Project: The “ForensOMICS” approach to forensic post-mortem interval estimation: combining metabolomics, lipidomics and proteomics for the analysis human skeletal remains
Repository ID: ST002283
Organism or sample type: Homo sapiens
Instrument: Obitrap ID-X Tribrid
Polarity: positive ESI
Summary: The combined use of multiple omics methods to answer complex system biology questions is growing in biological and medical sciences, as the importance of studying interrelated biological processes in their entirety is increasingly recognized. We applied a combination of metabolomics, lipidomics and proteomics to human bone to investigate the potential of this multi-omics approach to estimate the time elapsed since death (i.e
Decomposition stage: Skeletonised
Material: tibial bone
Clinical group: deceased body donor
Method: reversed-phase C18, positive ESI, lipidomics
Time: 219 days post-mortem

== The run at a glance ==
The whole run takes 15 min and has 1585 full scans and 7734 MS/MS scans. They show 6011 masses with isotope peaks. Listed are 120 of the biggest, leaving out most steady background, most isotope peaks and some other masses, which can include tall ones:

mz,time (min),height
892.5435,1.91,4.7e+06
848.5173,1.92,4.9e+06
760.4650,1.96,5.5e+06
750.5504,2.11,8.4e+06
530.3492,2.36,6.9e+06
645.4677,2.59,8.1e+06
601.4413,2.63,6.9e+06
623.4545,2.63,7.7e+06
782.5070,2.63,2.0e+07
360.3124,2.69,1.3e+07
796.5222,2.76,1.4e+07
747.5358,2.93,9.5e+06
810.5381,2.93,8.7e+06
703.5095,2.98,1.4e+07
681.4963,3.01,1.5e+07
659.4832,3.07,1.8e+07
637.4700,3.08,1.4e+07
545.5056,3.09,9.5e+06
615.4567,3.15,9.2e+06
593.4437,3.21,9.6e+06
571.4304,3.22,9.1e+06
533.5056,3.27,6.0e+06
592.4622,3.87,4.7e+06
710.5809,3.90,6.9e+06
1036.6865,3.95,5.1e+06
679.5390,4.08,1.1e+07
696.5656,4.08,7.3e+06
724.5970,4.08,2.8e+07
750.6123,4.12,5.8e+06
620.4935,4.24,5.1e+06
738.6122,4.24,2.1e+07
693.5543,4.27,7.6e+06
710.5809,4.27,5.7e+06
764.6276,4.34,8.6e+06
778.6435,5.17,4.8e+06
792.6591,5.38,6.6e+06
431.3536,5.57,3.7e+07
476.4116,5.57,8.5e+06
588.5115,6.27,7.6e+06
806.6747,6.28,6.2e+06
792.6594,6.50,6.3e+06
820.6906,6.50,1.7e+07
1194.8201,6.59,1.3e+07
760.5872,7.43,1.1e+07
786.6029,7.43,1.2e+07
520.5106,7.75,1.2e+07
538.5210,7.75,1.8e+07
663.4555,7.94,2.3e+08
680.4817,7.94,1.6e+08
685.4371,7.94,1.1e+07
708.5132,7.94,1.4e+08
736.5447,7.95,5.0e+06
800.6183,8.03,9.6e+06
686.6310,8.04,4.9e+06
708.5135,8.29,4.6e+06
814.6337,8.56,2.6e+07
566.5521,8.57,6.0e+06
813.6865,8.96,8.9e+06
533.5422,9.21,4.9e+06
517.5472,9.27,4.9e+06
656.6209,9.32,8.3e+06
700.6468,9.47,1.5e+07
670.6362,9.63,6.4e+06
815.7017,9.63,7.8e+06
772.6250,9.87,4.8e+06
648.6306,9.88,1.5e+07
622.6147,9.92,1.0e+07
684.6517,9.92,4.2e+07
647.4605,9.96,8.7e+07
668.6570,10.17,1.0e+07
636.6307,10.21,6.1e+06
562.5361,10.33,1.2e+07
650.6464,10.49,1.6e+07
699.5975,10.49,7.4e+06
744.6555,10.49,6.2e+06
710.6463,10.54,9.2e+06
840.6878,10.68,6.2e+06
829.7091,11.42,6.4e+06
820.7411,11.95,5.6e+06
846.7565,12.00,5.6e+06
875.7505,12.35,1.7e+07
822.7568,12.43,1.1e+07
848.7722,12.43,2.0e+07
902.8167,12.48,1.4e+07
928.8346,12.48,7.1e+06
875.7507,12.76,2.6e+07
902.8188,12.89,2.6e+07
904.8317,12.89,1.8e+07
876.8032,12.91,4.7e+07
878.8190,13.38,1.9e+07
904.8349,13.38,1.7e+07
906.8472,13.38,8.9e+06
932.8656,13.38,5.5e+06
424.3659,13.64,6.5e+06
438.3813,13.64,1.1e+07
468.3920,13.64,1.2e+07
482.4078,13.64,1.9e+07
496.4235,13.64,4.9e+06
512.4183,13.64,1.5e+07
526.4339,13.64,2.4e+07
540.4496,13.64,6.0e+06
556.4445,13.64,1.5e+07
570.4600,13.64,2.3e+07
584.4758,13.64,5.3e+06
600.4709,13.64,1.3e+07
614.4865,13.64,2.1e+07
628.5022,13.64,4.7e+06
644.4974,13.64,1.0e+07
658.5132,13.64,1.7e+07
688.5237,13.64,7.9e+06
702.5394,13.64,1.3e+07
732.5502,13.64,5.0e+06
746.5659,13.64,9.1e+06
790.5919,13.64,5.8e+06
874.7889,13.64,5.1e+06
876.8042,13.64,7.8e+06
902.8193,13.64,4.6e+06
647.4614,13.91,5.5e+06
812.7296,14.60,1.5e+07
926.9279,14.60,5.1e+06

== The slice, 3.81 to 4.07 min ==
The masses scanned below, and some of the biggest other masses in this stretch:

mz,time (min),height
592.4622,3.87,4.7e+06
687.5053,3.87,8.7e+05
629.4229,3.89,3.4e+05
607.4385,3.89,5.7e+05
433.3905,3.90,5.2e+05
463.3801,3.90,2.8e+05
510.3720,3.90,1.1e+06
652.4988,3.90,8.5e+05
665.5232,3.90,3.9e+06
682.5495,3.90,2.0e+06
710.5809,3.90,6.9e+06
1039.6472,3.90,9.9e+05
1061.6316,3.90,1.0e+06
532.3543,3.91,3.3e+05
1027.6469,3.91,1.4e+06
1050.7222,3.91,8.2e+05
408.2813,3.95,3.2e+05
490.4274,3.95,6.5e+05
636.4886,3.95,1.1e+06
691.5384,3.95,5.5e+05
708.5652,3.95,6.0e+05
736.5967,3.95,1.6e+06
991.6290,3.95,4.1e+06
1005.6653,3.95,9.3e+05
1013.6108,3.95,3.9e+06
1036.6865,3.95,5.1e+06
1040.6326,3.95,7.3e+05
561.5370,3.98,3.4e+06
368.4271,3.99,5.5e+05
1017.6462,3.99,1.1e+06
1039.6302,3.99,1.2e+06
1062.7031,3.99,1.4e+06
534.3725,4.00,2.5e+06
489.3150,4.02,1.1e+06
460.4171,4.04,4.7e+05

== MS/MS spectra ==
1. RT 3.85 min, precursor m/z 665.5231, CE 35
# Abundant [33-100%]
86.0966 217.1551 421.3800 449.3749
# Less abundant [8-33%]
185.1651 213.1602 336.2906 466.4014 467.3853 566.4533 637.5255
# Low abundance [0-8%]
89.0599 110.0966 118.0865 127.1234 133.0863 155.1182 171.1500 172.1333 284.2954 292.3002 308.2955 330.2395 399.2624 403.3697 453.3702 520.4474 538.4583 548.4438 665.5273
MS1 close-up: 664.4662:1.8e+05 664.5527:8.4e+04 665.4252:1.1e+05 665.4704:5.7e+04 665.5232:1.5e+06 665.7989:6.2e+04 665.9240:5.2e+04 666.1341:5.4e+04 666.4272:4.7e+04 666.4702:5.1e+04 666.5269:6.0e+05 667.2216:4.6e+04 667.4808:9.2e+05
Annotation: Ion formula probably C37H69N4O6+.
Assigned peaks:
m/z 86.0966 C5H12N+
m/z 110.0966 C7H12N+
m/z 118.0865 C5H12NO2+
m/z 185.1651 C10H21N2O+
m/z 213.1602 C11H21N2O2+
m/z 217.1551 C10H21N2O3+
m/z 292.3002 C20H38N+
m/z 308.2955 C20H38NO+
m/z 330.2395 C16H32N3O4+
m/z 336.2906 C21H38NO2+
m/z 421.3800 C26H49N2O2+
m/z 449.3749 C27H49N2O3+
m/z 453.3702 C26H49N2O4+
m/z 466.4014 C27H52N3O3+
m/z 467.3853 C27H51N2O4+
m/z 520.4474 C31H58N3O3+
m/z 538.4583 C31H60N3O4+
m/z 548.4438 C32H58N3O4+
m/z 566.4533 C32H60N3O5+ loss of C5H9NO
m/z 637.5255 C36H69N4O5+ loss of CO
m/z 665.5273 C37H69N4O6+ (precursor)

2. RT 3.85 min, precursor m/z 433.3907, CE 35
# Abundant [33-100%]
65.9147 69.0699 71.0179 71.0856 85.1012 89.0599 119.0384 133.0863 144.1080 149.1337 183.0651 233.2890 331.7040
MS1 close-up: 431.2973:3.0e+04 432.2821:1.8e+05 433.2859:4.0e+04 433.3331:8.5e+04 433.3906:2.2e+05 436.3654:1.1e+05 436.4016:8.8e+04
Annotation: Ion formula probably C25H53O5+. This scan alone may not settle the call.

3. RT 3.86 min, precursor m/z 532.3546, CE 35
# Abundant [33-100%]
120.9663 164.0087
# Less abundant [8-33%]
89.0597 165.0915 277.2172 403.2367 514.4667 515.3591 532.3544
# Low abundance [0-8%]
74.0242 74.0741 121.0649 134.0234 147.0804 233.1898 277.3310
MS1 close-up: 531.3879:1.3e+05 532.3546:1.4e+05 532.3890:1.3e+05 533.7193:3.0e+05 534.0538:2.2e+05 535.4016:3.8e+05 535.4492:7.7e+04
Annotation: Composition C29H52NNaO4P+; not identified further. This ion alone may not settle the call.

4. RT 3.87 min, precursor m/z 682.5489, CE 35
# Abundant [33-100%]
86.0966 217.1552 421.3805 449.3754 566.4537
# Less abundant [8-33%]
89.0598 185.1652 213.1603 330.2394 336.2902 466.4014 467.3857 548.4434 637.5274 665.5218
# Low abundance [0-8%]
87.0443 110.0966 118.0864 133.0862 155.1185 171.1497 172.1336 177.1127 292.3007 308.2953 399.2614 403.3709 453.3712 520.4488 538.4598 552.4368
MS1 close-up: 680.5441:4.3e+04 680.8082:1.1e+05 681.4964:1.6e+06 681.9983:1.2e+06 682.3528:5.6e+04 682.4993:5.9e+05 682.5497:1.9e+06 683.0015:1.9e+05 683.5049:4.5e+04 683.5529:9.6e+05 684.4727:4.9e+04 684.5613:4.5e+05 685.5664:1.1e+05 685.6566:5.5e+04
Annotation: Ion C37H72N5O6+, likely [M+NH4]+ of C37H68N4O6; structure open. The spectrum may be mixed.
Assigned peaks:
m/z 86.0966 C5H12N+
m/z 110.0966 C7H12N+
m/z 118.0864 C5H12NO2+
m/z 172.1336 C9H18NO2+
m/z 185.1652 C10H21N2O+
m/z 213.1603 C11H21N2O2+
m/z 217.1552 C10H21N2O3+
m/z 292.3007 C20H38N+
m/z 308.2953 C20H38NO+
m/z 330.2394 C16H32N3O4+
m/z 336.2902 C21H38NO2+
m/z 399.2614 C19H35N4O5+
m/z 421.3805 C26H49N2O2+
m/z 449.3754 C27H49N2O3+
m/z 466.4014 C27H52N3O3+
m/z 467.3857 C27H51N2O4+
m/z 520.4488 C31H58N3O3+
m/z 548.4434 C32H58N3O4+
m/z 566.4537 C32H60N3O5+
m/z 637.5274 C36H69N4O5+ loss of CH3NO
m/z 665.5218 C37H69N4O6+ loss of NH3

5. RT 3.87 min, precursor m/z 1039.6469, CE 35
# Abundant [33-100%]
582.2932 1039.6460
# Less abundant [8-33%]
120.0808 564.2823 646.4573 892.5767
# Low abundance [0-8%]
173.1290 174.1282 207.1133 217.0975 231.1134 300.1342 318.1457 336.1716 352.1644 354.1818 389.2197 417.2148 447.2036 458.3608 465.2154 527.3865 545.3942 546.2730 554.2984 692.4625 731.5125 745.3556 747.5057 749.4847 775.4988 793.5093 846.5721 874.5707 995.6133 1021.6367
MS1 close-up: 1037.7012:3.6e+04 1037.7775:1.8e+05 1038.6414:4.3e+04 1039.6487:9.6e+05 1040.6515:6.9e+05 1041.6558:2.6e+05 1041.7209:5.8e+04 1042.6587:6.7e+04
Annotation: By mass alone: 173.1290 C8H17N2O2+, 120.0808 C8H10N+. Possible markers: 120.0808 (phenylalanine immonium). Formula: undetermined. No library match.

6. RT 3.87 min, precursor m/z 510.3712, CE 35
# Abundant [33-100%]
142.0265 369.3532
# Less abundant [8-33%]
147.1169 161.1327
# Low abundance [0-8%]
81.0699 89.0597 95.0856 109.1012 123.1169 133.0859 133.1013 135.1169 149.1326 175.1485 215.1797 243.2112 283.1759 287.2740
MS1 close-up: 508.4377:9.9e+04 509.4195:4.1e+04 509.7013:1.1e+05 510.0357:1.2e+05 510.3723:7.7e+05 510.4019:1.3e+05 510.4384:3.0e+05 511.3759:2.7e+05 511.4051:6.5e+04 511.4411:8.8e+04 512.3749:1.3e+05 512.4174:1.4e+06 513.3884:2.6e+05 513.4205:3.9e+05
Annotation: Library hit: C1C=C2CC(OP(=O)(O)OCCN)CCC2(C)C2CCC3(C)C(C(C)CCCC(C)C)CCC3C12; C29H52NO4P; [M+H]+.
Assigned peaks:
m/z 81.0699 C6H9+
m/z 95.0856 C7H11+
m/z 109.1012 C8H13+
m/z 123.1169 C9H15+
m/z 135.1169 C10H15+
m/z 142.0265 C2H9NO4P+
m/z 147.1169 C11H15+
m/z 149.1326 C11H17+
m/z 161.1327 C12H17+
m/z 175.1485 C13H19+
m/z 215.1797 C16H23+
m/z 243.2112 C18H27+
m/z 287.2740 C21H35+
m/z 369.3532 C27H45+ from *C1CCC2(C)C(=CCC3C2CCC2(C)C(C(C)CCCC(C)C)CCC32)C1

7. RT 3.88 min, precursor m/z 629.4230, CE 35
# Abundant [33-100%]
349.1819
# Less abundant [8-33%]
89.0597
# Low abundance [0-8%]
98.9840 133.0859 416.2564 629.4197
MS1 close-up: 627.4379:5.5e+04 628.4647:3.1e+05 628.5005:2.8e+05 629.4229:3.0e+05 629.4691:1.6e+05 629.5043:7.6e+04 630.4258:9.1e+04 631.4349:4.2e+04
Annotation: By mass alone: 89.0597 C4H9O2+. Formula: undetermined. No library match.

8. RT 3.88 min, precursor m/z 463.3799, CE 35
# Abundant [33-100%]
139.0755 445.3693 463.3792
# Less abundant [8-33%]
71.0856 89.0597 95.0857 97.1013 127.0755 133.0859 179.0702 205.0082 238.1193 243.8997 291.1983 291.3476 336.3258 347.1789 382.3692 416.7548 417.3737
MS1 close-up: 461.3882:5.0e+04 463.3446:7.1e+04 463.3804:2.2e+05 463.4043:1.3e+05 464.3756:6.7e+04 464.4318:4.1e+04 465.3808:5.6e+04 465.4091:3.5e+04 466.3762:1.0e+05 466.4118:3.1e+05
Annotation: Ion formula probably C29H51O4+.
Assigned peaks:
m/z 71.0856 C5H11+
m/z 95.0857 C7H11+
m/z 97.1013 C7H13+
m/z 127.0755 C7H11O2+
m/z 139.0755 C8H11O2+
m/z 179.0702 C10H11O3+
m/z 238.1193 C13H18O4+•
m/z 417.3737 C28H49O2+ loss of CH2O2
m/z 445.3693 C29H49O3+ loss of H2O
m/z 463.3792 C29H51O4+ (precursor)

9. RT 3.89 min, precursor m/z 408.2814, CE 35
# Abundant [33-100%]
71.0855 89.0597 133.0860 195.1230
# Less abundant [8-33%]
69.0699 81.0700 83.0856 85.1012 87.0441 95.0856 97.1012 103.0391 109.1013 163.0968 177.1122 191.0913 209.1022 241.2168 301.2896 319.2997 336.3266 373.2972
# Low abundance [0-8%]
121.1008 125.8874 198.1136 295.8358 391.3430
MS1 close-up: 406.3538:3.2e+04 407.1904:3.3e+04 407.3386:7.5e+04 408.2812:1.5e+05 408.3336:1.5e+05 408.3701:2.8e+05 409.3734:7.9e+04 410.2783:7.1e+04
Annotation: By mass alone: 163.0968 C7H15O4+, 121.1008 C9H13+, 109.1013 C8H13+, 103.0391 C4H7O3+, 97.1012 C7H13+, 95.0856 C7H11+, 89.0597 C4H9O2+, 87.0441 C4H7O2+, 85.1012 C6H13+, 83.0856 C6H11+, 81.0700 C6H9+, 71.0855 C5H11+, 69.0699 C5H9+. Possible markers: 89.0597 (polyethylene glycol unit). Formula: undetermined. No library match. The spectrum may be mixed.

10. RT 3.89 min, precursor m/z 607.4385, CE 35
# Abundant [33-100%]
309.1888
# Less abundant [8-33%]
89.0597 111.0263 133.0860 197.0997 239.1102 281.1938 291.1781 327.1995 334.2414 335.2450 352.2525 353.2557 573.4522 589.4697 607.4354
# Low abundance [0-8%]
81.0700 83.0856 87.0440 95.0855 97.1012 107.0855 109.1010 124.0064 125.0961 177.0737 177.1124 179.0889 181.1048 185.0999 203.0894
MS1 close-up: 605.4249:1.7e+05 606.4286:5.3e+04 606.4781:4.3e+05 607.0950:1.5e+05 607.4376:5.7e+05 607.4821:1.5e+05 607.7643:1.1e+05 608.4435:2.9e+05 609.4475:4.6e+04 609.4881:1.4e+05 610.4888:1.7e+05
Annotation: By mass alone: 97.1012 C7H13+, 95.0855 C7H11+, 89.0597 C4H9O2+, 87.0440 C4H7O2+, 81.0700 C6H9+. Possible markers: 89.0597 (polyethylene glycol unit). Formula: undetermined. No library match.

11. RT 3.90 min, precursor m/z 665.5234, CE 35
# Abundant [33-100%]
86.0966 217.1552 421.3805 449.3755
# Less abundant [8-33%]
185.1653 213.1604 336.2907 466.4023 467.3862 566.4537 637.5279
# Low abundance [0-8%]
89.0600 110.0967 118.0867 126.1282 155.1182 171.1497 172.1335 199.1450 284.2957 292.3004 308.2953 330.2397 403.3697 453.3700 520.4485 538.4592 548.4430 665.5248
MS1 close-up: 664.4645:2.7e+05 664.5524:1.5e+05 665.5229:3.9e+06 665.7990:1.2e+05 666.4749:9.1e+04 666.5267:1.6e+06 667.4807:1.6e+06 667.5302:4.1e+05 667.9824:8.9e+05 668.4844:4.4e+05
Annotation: Elutes with scan 4, and the two masses fit one molecule, C37H68N4O6, as [M+NH4]+ there and [M+H]+ here. That would make the ion C37H69N4O6+.
Assigned peaks:
m/z 86.0966 C5H12N+
m/z 110.0967 C7H12N+
m/z 118.0867 C5H12NO2+
m/z 155.1182 C8H15N2O+
m/z 171.1497 C9H19N2O+
m/z 172.1335 C9H18NO2+
m/z 185.1653 C10H21N2O+
m/z 213.1604 C11H21N2O2+
m/z 217.1552 C10H21N2O3+
m/z 292.3004 C20H38N+
m/z 308.2953 C20H38NO+
m/z 330.2397 C16H32N3O4+
m/z 336.2907 C21H38NO2+
m/z 421.3805 C26H49N2O2+
m/z 449.3755 C27H49N2O3+
m/z 467.3862 C27H51N2O4+
m/z 520.4485 C31H58N3O3+
m/z 548.4430 C32H58N3O4+
m/z 566.4537 C32H60N3O5+ loss of C5H9NO
m/z 637.5279 C36H69N4O5+ loss of CO
m/z 665.5248 C37H69N4O6+ (precursor)

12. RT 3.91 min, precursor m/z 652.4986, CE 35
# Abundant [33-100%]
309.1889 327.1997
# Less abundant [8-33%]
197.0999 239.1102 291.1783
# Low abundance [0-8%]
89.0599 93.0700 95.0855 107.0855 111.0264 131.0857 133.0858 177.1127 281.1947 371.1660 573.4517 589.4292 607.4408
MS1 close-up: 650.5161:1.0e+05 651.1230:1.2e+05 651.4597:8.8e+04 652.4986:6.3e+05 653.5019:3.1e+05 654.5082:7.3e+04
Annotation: By mass alone: 95.0855 C7H11+, 89.0599 C4H9O2+. Formula candidates: C38H70NO5S+ 0.14. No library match.

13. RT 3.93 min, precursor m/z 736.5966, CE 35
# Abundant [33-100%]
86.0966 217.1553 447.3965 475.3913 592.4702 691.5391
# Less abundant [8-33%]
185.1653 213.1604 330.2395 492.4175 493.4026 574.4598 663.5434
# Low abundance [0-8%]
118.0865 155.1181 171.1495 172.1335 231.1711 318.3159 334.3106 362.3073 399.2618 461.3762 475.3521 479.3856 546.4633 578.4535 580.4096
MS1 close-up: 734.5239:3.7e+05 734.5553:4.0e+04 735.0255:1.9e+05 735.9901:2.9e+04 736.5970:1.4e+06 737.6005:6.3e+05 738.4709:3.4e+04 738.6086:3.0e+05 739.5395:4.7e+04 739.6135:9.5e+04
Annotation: Mass differences fit C2H7N to 691.5391. By mass alone: 118.0865 C5H12NO2+, 86.0966 C5H12N+. Possible markers: 86.0966 (leucine or isoleucine immonium). Formula: undetermined. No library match.

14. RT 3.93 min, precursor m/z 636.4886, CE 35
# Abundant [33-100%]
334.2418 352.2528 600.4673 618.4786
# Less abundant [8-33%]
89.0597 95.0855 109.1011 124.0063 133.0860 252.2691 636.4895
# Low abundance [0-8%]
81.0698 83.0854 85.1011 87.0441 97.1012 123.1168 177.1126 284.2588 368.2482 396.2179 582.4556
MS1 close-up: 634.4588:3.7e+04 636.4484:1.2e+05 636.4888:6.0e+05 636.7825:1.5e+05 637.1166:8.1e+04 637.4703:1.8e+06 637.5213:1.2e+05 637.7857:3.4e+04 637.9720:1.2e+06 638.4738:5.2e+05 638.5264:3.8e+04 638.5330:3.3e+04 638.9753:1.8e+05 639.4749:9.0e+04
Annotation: Ion formula probably C34H70NO7S+. This ion alone may not settle the call.
Assigned peaks:
m/z 81.0698 C6H9+
m/z 83.0854 C6H11+
m/z 87.0441 C4H7O2+
m/z 95.0855 C7H11+
m/z 97.1012 C7H13+
m/z 109.1011 C8H13+
m/z 123.1168 C9H15+
m/z 124.0063 C2H6NO3S+
m/z 252.2691 C17H34N+
m/z 284.2588 C17H34NO2+
m/z 334.2418 C17H36NO3S+
m/z 352.2528 C17H38NO4S+
m/z 582.4556 C34H64NO4S+ loss of 3 H2O
m/z 600.4673 C34H66NO5S+ loss of 2 H2O
m/z 618.4786 C34H68NO6S+ loss of H2O
m/z 636.4895 C34H70NO7S+ (precursor)

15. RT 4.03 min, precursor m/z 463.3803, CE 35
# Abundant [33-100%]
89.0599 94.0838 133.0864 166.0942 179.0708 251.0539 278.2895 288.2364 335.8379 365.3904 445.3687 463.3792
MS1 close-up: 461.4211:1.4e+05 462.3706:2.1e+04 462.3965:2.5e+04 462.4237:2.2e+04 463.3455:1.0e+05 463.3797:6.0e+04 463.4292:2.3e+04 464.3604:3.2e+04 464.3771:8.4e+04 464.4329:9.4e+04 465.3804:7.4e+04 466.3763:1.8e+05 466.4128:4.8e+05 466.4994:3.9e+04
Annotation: Ion formula probably C29H51O4+. This scan alone may not settle the call. The spectrum may be mixed.

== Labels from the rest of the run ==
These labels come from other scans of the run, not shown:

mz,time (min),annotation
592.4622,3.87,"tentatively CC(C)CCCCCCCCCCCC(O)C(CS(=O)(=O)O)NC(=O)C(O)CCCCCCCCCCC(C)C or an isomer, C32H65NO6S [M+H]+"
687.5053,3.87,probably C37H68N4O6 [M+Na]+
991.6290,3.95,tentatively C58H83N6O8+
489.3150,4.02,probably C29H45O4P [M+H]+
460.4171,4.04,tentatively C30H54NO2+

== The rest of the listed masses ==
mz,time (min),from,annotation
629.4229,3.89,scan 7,not assigned
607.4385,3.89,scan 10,not assigned
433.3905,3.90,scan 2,tentatively C25H53O5+
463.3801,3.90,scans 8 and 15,tentatively C29H51O4+
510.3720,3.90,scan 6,"putatively CC(C)CCCC(C)C1CCC2C3CC=C4CC(OP(=O)(O)OCCN)CCC4(C)C3CCC12C, C29H52NO4P [M+H]+"
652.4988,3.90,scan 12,not assigned
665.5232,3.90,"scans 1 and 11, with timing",probably [M+H]+ of the molecule that gives 682.5495 (C37H68N4O6)
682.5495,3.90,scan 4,probably C37H68N4O6 [M+NH4]+ (the spectrum may be mixed)
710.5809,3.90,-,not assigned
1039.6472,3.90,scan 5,not assigned
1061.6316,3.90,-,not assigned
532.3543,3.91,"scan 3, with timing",probably [M+Na]+ of the molecule that gives 510.3720 (C29H52NO4P)
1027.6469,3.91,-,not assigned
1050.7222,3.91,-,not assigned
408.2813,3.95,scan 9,not assigned
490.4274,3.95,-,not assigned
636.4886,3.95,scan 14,tentatively C34H70NO7S+
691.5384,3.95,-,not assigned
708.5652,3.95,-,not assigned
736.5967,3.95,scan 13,not assigned
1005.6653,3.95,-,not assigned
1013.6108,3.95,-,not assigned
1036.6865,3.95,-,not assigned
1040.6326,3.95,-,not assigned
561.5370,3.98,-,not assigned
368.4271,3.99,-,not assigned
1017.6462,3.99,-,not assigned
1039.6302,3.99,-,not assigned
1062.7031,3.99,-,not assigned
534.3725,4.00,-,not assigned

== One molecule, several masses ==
- At 3.90 min, 2 masses probably come from one molecule, putatively CC(C)CCCC(C)C1CCC2C3CC=C4CC(OP(=O)(O)OCCN)CCC4(C)C3CCC12C (C29H52NO4P): 510.3720 [M+H]+ and 532.3543 [M+Na]+.
- At 3.90 min, 2 masses probably come from one molecule, C37H68N4O6: 682.5495 [M+NH4]+ and 665.5232 [M+H]+.